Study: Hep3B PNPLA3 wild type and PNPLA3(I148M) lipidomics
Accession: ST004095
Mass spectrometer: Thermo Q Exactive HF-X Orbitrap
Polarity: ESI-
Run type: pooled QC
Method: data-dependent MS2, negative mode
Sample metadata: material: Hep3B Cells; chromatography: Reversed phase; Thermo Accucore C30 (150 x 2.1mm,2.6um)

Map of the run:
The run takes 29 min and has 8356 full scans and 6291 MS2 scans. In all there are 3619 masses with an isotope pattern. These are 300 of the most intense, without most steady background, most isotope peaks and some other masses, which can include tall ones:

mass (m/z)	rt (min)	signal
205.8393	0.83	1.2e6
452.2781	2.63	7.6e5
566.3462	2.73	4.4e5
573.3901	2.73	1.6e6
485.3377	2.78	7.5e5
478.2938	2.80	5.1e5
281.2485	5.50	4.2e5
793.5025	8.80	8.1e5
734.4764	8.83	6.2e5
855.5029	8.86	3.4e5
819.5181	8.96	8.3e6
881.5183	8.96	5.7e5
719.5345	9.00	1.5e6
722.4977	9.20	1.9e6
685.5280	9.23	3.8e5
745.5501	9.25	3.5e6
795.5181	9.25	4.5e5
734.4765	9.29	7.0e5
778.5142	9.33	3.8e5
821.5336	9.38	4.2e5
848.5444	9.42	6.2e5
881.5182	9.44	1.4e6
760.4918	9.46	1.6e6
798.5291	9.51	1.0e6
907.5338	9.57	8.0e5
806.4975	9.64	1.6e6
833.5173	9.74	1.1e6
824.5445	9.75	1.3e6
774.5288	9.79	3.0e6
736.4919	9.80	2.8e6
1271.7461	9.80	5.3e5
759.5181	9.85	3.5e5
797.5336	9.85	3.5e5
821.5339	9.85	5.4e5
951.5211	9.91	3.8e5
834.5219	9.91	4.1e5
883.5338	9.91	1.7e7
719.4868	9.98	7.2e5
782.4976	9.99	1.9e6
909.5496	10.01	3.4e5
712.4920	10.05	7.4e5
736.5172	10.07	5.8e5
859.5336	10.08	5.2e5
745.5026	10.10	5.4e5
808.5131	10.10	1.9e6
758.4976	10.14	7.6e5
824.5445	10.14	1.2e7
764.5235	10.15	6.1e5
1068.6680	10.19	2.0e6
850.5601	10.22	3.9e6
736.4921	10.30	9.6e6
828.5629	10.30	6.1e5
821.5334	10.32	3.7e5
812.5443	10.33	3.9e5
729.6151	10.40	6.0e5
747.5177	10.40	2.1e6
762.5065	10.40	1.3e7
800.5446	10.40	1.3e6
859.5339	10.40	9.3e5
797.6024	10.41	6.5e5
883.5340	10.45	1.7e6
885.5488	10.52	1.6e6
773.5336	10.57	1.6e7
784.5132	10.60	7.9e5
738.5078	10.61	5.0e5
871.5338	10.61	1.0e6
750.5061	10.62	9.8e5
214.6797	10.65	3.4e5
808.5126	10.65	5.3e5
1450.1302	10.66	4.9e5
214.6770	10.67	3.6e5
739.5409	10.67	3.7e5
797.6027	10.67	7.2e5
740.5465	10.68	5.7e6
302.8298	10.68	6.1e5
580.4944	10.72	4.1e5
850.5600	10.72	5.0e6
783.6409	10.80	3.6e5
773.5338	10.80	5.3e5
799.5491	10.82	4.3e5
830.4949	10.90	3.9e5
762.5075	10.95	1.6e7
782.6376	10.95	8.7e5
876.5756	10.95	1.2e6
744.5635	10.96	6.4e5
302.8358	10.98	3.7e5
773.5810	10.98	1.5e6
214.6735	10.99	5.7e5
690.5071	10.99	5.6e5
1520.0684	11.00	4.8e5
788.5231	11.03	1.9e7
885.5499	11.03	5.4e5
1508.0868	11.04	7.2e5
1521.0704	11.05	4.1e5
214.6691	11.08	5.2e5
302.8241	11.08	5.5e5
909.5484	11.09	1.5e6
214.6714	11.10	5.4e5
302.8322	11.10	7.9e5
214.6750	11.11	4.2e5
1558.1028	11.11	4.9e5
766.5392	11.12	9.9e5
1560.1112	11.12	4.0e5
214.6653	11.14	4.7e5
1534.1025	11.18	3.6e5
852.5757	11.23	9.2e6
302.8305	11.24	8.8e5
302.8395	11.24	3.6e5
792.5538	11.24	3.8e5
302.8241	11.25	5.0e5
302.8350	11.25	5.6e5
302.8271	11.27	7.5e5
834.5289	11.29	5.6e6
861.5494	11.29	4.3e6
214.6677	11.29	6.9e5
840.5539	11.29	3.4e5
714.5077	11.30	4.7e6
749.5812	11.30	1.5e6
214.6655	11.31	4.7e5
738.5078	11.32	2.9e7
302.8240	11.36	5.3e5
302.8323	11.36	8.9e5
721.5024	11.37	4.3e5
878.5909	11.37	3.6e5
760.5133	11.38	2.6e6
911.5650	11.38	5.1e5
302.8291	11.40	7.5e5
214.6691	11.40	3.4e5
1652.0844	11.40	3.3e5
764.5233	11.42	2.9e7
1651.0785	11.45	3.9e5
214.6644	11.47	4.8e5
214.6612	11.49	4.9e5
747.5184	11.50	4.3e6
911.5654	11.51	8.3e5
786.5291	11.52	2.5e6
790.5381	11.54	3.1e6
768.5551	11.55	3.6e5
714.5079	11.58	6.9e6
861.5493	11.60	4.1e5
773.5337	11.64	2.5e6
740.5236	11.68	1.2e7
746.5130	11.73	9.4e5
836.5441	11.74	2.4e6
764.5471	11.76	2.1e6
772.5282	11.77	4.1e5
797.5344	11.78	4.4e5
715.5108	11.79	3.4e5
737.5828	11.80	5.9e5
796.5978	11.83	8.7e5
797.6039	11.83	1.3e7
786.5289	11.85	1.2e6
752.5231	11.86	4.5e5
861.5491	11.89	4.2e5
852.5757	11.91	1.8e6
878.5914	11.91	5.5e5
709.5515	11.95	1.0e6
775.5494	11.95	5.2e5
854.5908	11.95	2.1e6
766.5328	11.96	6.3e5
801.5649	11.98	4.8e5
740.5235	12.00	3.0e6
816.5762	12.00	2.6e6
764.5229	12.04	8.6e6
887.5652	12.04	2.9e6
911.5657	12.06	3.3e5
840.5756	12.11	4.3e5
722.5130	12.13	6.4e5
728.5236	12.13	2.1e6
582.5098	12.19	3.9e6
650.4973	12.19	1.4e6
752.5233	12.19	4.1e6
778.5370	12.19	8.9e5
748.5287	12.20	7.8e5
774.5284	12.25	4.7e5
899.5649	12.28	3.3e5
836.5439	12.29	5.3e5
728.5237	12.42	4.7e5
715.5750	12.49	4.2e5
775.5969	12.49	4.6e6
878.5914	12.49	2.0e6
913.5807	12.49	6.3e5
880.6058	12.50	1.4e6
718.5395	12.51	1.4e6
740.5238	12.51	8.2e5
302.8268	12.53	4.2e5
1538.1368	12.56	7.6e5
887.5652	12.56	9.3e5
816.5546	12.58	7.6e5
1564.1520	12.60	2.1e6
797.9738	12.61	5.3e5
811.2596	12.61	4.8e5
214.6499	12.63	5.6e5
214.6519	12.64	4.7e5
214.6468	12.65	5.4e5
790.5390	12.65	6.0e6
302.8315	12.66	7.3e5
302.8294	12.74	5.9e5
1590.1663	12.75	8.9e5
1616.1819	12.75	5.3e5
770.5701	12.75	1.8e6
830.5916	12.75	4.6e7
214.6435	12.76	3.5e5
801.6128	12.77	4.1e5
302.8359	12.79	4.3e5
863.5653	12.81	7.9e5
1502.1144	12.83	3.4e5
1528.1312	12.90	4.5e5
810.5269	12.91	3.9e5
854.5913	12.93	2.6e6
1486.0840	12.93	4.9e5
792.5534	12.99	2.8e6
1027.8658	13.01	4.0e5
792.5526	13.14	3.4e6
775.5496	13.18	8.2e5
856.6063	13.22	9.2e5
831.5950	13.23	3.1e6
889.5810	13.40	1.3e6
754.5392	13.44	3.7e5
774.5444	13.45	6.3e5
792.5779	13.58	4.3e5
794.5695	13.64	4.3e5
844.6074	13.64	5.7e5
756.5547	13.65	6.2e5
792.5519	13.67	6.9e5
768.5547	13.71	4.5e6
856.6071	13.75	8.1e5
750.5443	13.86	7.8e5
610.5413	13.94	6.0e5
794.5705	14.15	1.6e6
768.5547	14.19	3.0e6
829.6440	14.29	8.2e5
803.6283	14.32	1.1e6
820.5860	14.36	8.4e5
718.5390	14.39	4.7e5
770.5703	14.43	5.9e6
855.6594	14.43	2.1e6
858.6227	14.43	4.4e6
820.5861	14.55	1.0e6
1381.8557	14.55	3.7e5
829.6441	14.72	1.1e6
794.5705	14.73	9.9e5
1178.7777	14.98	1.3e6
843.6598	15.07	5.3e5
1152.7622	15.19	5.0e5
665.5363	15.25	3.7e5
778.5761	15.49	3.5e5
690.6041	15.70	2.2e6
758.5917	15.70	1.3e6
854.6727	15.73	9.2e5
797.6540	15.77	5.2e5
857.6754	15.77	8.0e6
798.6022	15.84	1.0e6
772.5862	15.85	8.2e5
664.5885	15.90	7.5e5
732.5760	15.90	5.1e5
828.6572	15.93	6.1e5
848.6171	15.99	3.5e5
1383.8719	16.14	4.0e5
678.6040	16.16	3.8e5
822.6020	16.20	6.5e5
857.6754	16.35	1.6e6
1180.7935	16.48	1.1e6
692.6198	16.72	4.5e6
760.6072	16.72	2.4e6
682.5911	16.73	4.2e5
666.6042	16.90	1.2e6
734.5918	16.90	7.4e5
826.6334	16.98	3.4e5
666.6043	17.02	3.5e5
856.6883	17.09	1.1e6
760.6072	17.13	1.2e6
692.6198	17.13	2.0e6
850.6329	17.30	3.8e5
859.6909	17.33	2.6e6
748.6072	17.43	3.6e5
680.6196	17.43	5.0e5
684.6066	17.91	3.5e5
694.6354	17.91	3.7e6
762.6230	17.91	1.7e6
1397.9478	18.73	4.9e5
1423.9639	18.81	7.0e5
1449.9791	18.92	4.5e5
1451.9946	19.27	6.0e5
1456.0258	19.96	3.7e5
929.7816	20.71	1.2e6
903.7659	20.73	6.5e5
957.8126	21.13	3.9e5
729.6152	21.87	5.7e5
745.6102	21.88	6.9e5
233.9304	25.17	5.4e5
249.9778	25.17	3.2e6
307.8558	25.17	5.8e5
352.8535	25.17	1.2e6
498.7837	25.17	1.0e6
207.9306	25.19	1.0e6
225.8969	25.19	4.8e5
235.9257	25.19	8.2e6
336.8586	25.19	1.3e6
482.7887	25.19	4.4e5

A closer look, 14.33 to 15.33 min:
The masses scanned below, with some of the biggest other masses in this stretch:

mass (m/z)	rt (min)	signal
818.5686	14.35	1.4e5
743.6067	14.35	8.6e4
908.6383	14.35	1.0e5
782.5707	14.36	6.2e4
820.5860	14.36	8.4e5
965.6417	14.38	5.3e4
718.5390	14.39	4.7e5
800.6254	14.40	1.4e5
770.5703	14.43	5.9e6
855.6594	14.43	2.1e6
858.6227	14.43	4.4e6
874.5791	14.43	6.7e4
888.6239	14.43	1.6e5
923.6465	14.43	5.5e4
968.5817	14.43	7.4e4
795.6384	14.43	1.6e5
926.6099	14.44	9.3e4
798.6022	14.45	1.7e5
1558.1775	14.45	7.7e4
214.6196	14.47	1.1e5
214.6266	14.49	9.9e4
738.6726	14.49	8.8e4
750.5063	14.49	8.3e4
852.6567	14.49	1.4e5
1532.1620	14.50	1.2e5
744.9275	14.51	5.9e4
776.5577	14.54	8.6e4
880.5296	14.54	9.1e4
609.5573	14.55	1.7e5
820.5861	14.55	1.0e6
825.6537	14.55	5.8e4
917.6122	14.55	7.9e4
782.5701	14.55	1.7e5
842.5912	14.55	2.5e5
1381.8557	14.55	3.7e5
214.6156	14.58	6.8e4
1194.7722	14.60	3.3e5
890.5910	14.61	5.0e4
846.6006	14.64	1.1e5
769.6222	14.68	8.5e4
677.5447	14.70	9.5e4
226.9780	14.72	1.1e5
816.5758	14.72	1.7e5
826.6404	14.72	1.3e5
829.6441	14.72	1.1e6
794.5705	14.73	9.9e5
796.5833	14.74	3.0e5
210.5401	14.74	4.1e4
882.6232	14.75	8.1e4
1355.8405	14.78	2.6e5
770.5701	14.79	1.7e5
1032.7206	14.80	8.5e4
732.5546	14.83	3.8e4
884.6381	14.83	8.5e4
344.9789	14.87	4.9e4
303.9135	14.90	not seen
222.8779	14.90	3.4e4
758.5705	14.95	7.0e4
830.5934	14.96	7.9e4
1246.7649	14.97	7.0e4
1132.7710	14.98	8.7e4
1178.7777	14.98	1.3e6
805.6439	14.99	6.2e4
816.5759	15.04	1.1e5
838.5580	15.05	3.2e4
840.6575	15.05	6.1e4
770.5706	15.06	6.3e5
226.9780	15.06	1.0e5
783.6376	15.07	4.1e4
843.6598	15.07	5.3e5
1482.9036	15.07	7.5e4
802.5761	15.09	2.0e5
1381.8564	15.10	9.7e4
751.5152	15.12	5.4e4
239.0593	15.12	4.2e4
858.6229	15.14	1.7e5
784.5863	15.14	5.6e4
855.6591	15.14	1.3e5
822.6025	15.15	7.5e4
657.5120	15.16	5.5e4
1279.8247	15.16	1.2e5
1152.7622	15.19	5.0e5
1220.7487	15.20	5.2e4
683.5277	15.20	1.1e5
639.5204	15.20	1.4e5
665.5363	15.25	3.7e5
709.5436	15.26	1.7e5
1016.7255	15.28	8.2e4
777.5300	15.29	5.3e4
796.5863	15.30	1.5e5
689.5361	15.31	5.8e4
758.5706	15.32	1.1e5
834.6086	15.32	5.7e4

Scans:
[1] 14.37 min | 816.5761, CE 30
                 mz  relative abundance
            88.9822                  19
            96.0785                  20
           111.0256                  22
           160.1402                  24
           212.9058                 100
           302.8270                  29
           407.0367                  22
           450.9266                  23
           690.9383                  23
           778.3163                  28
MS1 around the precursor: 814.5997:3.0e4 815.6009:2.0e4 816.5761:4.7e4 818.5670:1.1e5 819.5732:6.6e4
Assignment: Best ion formula, uncertain: C44H83NO10P-. Some main peaks are unassigned, so the spectrum may be mixed.

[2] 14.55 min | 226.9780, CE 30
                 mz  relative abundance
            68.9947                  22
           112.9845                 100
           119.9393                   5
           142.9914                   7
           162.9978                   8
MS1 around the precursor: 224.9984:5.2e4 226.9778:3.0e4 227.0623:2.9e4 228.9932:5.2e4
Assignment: Best ion formula, uncertain: C4HF6O4-. Confidence 0.70.
Peak assignments: 68.9947 CF3-; 112.9845 C2F3O2-

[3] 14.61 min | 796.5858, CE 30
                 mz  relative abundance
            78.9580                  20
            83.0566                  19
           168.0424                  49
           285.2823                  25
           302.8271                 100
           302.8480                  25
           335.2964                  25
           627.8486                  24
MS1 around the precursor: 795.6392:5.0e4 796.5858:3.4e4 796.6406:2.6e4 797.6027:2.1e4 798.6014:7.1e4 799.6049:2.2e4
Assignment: Best ion formula, uncertain: C45H83NO8P-. Another ion of the same compound would help confirm this. Some main peaks are unassigned, so the spectrum may be mixed.

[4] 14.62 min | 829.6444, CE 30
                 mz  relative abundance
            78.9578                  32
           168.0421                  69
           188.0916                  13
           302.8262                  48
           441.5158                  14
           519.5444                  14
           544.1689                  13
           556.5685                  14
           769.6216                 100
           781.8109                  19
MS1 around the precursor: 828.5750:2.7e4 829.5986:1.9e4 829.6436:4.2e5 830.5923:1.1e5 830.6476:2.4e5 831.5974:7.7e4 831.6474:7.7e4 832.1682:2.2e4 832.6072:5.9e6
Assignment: Fragments are those of a sphingomyelin. Mass fits SM 40:2;O2, C45H89N2O6P, as [M+HCOO]-. Sum composition; the individual chains are not resolved.
Peak assignments: 168.0421 C4H11NO4P-; 556.5685 C38H72N2-•; 769.6216 C44H86N2O6P- (loss of C2H4O2)

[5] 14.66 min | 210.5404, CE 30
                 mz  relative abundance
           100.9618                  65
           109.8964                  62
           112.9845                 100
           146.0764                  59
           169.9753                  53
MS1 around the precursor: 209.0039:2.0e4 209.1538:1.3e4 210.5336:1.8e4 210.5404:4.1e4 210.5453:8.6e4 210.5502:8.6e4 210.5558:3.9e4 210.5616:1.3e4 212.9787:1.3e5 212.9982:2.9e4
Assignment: Likely inorganic or metal-containing ion. Confidence 0.65. The spectrum may be mixed.

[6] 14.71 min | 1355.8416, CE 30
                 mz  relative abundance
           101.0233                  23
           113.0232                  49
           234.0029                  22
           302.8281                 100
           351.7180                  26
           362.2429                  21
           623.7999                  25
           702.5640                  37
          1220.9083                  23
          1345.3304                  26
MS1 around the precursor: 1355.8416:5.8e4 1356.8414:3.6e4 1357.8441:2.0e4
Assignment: Best ion formula, uncertain: C67H123N2O25-. Some main peaks are unassigned, so the spectrum may be mixed.

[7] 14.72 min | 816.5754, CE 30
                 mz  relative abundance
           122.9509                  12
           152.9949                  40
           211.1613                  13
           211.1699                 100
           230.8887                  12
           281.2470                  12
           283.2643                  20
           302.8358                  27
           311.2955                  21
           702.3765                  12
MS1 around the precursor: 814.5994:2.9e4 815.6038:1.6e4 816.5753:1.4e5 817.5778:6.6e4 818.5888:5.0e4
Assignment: Best ion formula, uncertain: C44H83NO10P-. Confidence 0.87.
Peak assignments: 152.9949 C3H6O5P-; 211.1699 C13H23O2-; 283.2643 C18H35O2-; 311.2955 C20H39O2-

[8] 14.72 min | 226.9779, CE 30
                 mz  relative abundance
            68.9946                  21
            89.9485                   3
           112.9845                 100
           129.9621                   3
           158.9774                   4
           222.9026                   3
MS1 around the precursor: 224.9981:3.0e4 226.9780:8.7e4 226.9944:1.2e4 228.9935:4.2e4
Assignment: Best ion formula, uncertain: C4HF6O4-. This scan alone may not settle the call. Confidence 0.69.
Peak assignments: 112.9845 C2F3O2-

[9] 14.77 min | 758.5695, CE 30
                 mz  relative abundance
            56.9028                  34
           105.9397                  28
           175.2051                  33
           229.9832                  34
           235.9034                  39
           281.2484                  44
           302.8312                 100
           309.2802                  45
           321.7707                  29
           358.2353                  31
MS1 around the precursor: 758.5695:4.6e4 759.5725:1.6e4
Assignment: Best ion formula, uncertain: C42H81NO8P-. Some main peaks are unassigned, so the spectrum may be mixed.

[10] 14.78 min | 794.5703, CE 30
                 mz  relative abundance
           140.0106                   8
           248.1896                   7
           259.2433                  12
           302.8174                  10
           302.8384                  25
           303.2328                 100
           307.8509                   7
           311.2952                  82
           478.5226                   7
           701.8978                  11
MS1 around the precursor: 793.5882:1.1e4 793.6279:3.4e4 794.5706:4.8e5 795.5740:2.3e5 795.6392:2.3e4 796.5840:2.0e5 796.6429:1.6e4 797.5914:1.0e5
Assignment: Fragments are those of a phosphatidylethanolamine. Mass fits PE 20:0_20:4, C45H82NO8P, as [M-H]-.
Peak assignments: 259.2433 C19H31-; 303.2328 C20H31O2-; 311.2952 C20H39O2-

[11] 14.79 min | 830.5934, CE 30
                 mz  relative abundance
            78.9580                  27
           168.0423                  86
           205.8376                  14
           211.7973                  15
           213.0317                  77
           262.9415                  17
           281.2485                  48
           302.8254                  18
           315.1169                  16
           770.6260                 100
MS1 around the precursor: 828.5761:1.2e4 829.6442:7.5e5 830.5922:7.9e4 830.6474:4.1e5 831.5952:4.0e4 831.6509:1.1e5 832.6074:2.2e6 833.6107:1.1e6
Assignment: Best ion formula, uncertain: C45H85NO10P-. This scan alone may not settle the call. Confidence 0.77. The spectrum may be mixed.
Peak assignments: 78.9580 O3P-; 168.0423 C4H11NO4P-; 213.0317 C9H10O4P-; 281.2485 C18H33O2-

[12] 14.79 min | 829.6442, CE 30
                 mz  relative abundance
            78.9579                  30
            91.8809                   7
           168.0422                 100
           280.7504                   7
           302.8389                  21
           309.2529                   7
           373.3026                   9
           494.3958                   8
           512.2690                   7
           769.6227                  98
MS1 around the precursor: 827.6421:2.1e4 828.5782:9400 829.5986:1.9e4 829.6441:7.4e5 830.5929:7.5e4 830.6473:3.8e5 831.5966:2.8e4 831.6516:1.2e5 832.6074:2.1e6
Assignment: sphingomyelin; SM 40:2;O2; C45H89N2O6P; [M+HCOO]-.
Peak assignments: 168.0422 C4H11NO4P-; 769.6227 C44H86N2O6P- (loss of C2H4O2)

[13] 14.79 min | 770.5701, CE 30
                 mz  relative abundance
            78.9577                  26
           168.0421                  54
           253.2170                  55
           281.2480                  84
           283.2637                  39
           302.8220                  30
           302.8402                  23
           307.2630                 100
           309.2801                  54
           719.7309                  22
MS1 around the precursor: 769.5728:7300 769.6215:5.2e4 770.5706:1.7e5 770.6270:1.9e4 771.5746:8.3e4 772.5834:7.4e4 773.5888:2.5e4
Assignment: Ion C43H81NO8P-, likely [M-H]- of C43H82NO8P; structure open. Confidence 1.00. Class: Glycerophospholipids.
Peak assignments: 168.0421 C4H11NO4P-; 253.2170 C16H29O2-; 281.2480 C18H33O2-; 283.2637 C18H35O2-; 307.2630 C20H35O2-; 309.2801 C20H37O2-

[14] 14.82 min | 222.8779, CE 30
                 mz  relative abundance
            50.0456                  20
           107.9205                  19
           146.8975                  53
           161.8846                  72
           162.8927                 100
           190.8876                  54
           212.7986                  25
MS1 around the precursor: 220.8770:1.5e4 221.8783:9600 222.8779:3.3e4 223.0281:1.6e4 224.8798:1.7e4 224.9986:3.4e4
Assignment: Likely inorganic or metal-containing ion. Confidence 0.80.

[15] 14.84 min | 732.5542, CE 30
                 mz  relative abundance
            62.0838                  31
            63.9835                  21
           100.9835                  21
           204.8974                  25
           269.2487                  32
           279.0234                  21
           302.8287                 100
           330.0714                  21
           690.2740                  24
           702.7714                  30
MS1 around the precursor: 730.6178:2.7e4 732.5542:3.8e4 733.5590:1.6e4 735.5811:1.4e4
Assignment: Composition C40H79NO8P-; not identified further. Some main peaks are unassigned, so the spectrum may be mixed.

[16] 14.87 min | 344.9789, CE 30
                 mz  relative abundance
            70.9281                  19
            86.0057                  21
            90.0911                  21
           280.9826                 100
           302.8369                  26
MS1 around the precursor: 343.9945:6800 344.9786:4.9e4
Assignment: Likely inorganic or metal-containing ion. Confidence 0.65.

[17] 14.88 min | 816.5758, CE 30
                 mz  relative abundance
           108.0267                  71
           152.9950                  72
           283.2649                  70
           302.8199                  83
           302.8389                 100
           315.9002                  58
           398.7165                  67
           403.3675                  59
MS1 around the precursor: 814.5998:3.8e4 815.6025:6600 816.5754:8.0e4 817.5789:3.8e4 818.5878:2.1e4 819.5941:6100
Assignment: Best ion formula, uncertain: C44H83NO10P-. Some main peaks are unassigned, so the spectrum may be mixed.

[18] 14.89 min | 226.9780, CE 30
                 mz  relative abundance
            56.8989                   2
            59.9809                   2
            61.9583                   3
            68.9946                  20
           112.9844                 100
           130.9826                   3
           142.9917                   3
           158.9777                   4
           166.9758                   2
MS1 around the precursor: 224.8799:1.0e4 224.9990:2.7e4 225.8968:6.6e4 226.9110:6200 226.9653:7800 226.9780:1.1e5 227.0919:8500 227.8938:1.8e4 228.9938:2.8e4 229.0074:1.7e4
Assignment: Likely inorganic or metal-containing ion. This scan alone may not settle the call. Confidence 0.78.

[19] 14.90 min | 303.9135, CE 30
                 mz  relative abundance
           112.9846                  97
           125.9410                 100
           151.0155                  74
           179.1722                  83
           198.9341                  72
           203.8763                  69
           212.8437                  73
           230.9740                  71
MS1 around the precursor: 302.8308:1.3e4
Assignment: Likely inorganic or metal-containing ion. Confidence 0.65.

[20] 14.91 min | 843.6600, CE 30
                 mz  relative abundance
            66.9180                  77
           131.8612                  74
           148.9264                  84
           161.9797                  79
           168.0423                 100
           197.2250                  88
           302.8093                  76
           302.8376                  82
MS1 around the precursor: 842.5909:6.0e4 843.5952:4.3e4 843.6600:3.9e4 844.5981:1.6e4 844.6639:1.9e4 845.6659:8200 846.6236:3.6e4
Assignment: Best ion formula, uncertain: C47H92N2O8P-. This scan alone may not settle the call. Some main peaks are unassigned, so the spectrum may be mixed. The spectrum may be mixed.

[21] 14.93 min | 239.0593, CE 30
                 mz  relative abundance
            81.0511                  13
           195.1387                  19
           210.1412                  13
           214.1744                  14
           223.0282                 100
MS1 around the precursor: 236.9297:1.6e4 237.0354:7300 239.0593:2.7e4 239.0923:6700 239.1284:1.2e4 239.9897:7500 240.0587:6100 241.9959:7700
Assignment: Formula candidates: C8H15O6S-, score 0.41.

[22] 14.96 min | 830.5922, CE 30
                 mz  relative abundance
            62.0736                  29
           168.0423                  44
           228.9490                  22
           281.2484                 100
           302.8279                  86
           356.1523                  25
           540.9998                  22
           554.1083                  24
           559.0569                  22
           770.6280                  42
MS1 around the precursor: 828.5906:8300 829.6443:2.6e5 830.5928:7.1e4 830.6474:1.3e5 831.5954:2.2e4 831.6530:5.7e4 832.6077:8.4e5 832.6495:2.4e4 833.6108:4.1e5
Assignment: Likely the lipid PC 36:2 (C44H84NO8P, [M+HCOO]-). Some main peaks are unassigned, so the spectrum may be mixed. The spectrum may be mixed.

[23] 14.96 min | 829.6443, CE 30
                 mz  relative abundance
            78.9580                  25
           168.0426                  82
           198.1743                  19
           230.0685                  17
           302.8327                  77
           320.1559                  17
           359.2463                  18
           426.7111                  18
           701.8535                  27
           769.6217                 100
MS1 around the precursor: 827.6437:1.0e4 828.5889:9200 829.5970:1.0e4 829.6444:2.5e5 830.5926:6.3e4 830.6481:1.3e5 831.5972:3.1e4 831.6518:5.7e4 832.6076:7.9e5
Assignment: sphingomyelin; SM 40:2;O2; C45H89N2O6P; [M+HCOO]-.
Peak assignments: 78.9580 O3P-; 168.0426 C4H11NO4P-; 230.0685 C12H10N2O3-•; 359.2463 C18H36N2O3P-; 769.6217 C44H86N2O6P- (loss of C2H4O2)

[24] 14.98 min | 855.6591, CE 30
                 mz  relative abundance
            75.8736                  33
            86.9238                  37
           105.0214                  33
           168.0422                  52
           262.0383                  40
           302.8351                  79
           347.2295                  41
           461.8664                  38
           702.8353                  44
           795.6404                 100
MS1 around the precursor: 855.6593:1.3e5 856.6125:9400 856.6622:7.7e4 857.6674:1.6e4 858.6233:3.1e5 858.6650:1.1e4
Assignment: sphingomyelin; SM 42:3;O2; C47H91N2O6P; [M+HCOO]-.
Peak assignments: 168.0422 C4H11NO4P-

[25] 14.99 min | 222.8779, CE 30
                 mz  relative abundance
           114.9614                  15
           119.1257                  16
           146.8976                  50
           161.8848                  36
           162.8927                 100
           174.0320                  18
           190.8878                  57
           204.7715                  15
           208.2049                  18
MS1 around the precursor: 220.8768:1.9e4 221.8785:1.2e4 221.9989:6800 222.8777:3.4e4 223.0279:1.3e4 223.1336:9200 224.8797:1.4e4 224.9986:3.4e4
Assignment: Likely inorganic or metal-containing ion. Confidence 0.80.

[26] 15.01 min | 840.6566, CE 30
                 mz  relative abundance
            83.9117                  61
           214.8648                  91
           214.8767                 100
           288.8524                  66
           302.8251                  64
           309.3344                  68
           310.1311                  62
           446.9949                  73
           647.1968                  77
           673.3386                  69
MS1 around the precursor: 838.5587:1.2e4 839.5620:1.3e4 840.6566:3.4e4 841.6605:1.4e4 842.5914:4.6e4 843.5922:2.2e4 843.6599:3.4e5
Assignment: Best ion formula, uncertain: C48H90NO10-. Some main peaks are unassigned, so the spectrum may be mixed.

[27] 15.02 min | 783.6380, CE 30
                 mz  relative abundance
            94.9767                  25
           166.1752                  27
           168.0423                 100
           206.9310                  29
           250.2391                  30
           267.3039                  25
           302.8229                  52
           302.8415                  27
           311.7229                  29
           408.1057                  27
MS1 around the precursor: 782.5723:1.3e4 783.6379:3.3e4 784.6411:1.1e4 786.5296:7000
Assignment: Best ion formula, uncertain: C45H88N2O6P-. Another ion of the same compound would help confirm this.

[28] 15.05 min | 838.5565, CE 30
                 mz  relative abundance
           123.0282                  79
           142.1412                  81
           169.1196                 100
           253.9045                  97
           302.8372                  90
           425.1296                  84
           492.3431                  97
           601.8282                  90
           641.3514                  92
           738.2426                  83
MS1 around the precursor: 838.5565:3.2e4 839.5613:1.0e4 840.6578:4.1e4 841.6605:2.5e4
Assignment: Best ion formula, uncertain: C44H82NNaO10P-. Another ion of the same compound would help confirm this. Some main peaks are unassigned, so the spectrum may be mixed.

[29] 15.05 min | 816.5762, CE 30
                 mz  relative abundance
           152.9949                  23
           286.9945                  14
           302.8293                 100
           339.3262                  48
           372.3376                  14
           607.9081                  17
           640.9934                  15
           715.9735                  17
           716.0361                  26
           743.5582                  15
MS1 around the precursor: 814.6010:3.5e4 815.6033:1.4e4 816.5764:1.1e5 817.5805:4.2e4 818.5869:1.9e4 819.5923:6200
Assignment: Best ion formula, uncertain: C44H83NO10P-. Some main peaks are unassigned, so the spectrum may be mixed.

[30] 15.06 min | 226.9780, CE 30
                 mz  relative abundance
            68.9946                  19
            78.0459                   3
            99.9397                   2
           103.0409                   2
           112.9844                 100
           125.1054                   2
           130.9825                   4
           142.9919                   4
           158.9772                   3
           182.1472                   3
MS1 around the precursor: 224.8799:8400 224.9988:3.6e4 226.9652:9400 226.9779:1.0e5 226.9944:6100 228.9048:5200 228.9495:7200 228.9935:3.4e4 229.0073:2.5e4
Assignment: Likely inorganic or metal-containing ion. Confidence 0.80.

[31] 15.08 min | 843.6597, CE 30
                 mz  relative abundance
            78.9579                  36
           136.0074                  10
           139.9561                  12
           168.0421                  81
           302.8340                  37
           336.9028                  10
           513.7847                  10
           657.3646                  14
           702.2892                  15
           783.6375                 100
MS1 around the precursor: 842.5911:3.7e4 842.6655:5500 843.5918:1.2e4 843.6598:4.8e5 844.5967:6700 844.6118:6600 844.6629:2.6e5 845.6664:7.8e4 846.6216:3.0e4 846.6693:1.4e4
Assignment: Fragments are those of a sphingomyelin. Mass fits SM 41:2;O2, C46H91N2O6P, as [M+HCOO]-.
Peak assignments: 168.0421 C4H11NO4P-; 783.6375 C45H88N2O6P- (loss of C2H4O2)

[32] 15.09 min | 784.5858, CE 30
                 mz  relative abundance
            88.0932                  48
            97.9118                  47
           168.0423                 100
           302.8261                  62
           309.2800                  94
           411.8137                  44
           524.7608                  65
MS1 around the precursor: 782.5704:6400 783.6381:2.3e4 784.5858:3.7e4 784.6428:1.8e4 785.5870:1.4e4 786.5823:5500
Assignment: Ion C44H83NO8P-, likely [M-H]- of C44H84NO8P; structure open.

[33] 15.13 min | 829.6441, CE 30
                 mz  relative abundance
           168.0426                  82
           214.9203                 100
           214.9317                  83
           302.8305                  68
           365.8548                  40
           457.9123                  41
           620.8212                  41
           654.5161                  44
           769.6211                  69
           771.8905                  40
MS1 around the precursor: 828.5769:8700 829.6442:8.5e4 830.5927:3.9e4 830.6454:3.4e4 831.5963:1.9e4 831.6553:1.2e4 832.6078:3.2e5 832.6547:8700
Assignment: Fragments are those of a sphingomyelin. Mass fits SM 40:2;O2, C45H89N2O6P, as [M+HCOO]-.
Peak assignments: 168.0426 C4H11NO4P-; 769.6211 C44H86N2O6P- (loss of C2H4O2)

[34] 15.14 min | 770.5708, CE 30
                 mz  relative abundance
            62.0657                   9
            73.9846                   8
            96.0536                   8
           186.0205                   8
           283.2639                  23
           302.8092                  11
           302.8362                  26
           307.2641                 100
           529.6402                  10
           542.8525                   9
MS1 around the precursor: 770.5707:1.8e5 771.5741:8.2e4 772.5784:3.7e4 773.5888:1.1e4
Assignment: [M-H]- of PE 38:2, C43H82NO8P. Confidence 0.91.
Peak assignments: 283.2639 C18H35O2-; 307.2641 C20H35O2-

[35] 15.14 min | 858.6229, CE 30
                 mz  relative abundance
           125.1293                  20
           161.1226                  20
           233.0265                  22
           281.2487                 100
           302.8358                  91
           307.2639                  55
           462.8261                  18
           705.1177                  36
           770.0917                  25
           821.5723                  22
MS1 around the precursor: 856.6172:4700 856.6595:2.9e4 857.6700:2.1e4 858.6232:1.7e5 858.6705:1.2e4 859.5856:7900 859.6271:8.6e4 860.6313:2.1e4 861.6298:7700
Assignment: Best ion formula, uncertain: C47H89NO10P-. Some main peaks are unassigned, so the spectrum may be mixed.

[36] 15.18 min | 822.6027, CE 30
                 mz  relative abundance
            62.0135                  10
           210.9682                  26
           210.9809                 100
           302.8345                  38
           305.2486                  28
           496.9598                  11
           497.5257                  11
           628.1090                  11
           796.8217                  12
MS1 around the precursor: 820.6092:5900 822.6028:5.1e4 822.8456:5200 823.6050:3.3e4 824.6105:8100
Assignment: Ion C47H85NO8P-, likely [M-H]- of C47H86NO8P; structure open. This scan alone may not settle the call. Confidence 0.85.
Peak assignments: 305.2486 C20H33O2-

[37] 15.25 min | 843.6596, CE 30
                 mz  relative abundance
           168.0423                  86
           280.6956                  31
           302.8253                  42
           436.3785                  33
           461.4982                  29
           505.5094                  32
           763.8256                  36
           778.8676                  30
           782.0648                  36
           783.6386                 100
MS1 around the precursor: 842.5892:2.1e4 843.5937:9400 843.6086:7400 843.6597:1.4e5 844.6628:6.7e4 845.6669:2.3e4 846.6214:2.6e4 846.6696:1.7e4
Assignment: Fragments are those of a sphingomyelin. Mass fits SM 41:2;O2, C46H91N2O6P, as [M+HCOO]-. Sum composition; the individual chains are not resolved.
Peak assignments: 168.0423 C4H11NO4P-; 436.3785 C27H50NO3-; 505.5094 C33H65N2O-; 783.6386 C45H88N2O6P- (loss of C2H4O2)

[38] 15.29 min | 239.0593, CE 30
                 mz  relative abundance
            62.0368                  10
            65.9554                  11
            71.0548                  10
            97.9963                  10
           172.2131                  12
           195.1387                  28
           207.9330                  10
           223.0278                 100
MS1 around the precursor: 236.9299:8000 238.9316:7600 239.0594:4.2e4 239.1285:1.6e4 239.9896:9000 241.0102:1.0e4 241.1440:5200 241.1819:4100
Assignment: Formula candidates: C8H15O6S-, score 0.38; C11H12ClN2O2-, score 0.10.

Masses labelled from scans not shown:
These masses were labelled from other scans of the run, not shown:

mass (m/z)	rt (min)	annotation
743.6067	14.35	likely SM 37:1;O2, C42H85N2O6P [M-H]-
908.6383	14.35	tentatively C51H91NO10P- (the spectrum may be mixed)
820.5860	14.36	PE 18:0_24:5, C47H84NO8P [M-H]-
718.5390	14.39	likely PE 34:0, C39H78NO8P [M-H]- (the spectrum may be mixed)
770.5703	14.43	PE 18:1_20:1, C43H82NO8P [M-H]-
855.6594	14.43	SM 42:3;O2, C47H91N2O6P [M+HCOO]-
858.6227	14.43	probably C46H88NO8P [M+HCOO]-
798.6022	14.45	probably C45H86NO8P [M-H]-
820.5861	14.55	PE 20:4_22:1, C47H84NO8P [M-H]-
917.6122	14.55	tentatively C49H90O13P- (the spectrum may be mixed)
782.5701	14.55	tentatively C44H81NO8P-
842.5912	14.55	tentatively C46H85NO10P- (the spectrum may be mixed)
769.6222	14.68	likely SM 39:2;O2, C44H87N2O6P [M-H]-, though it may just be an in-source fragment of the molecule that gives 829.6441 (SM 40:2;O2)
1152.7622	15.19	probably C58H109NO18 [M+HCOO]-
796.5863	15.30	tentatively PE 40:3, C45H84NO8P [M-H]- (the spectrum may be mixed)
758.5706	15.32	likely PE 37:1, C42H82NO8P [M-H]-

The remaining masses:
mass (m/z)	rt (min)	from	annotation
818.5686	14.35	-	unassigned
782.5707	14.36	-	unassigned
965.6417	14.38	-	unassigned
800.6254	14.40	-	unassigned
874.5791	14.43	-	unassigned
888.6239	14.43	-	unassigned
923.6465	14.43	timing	probably [M+HCOO+HCOONa]- of the molecule that gives 855.6594 (SM 42:3;O2)
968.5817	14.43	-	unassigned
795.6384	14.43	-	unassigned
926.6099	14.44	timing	probably [M+HCOO+HCOONa]- of the molecule that gives 858.6227 (C46H88NO8P)
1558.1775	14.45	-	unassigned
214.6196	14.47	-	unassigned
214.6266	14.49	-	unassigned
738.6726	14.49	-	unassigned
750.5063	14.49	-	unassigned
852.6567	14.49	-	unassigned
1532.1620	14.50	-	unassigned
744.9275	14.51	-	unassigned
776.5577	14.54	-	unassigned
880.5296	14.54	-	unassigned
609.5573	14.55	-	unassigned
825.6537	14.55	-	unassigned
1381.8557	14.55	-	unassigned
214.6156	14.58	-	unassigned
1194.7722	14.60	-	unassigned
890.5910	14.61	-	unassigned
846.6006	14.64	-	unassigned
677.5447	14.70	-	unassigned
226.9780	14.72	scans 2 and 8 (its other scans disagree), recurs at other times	tentatively C4HF6O4- (perhaps background, or a peak's tail)
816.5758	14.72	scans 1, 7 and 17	tentatively C44H83NO10P- (the spectrum may be mixed)
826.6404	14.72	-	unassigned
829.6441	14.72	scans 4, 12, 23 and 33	SM 40:2;O2, C45H89N2O6P [M+HCOO]-
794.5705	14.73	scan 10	PE 20:0_20:4, C45H82NO8P [M-H]-
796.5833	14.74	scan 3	tentatively C45H83NO8P- (the spectrum may be mixed)
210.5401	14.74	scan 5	probably an inorganic or metal-containing ion
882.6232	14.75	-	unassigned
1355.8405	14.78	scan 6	tentatively C67H123N2O25- (the spectrum may be mixed)
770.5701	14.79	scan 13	probably C43H82NO8P [M-H]-
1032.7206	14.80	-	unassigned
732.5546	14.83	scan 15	probably C40H79NO8P- (the spectrum may be mixed)
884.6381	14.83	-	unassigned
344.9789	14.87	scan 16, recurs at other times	probably an inorganic or metal-containing ion (perhaps background, or a peak's tail)
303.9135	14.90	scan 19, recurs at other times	probably an inorganic or metal-containing ion (not in the survey scan, so doubtful) (perhaps background, or a peak's tail)
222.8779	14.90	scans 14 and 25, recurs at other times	probably an inorganic or metal-containing ion (perhaps background, or a peak's tail)
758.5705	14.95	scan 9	tentatively C42H81NO8P- (the spectrum may be mixed)
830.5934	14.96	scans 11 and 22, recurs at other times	likely PC 36:2, C44H84NO8P [M+HCOO]- (the spectrum may be mixed) (perhaps background, or a peak's tail)
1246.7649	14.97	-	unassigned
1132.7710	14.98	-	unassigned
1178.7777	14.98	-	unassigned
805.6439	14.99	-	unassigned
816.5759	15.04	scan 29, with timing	probably [M+HCOO]- of the molecule that gives 770.5706 (PE 38:2)
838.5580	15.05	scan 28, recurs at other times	tentatively C44H82NNaO10P- (the spectrum may be mixed) (perhaps background, or a peak's tail)
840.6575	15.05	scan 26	tentatively C48H90NO10- (the spectrum may be mixed)
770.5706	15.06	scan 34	PE 38:2, C43H82NO8P [M-H]-
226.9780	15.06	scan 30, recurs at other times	probably an inorganic or metal-containing ion (perhaps background, or a peak's tail)
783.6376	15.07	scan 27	tentatively C45H88N2O6P-
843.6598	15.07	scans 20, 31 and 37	SM 41:2;O2, C46H91N2O6P [M+HCOO]-
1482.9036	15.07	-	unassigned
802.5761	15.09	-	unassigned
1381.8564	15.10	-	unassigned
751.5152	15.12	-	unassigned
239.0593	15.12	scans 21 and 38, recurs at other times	unassigned (perhaps background, or a peak's tail)
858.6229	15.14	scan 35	tentatively C47H89NO10P- (the spectrum may be mixed)
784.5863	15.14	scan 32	probably C44H84NO8P [M-H]-
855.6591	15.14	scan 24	SM 42:3;O2, C47H91N2O6P [M+HCOO]-
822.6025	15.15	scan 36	probably C47H86NO8P [M-H]-
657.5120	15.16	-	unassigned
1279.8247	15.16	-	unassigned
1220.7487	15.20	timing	probably [M+HCOO+HCOONa]- of the molecule that gives 1152.7622 (C58H109NO18)
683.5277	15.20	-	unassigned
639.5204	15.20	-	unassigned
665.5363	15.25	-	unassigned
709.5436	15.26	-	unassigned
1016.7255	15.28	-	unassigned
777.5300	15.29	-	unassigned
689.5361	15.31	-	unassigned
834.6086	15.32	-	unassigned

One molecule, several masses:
- At 14.43 min, 2 masses probably come from one molecule, SM 42:3;O2 (C47H91N2O6P): 855.6594 [M+HCOO]- and 923.6465 [M+HCOO+HCOONa]-.
- At 14.43 min, 2 masses probably come from one molecule, C46H88NO8P: 858.6227 [M+HCOO]- and 926.6099 [M+HCOO+HCOONa]-.
- At 15.06 min, 2 masses probably come from one molecule, PE 38:2 (C43H82NO8P): 770.5706 [M-H]- and 816.5759 [M+HCOO]-.
- At 15.19 min, 2 masses probably come from one molecule, C58H109NO18: 1152.7622 [M+HCOO]- and 1220.7487 [M+HCOO+HCOONa]-.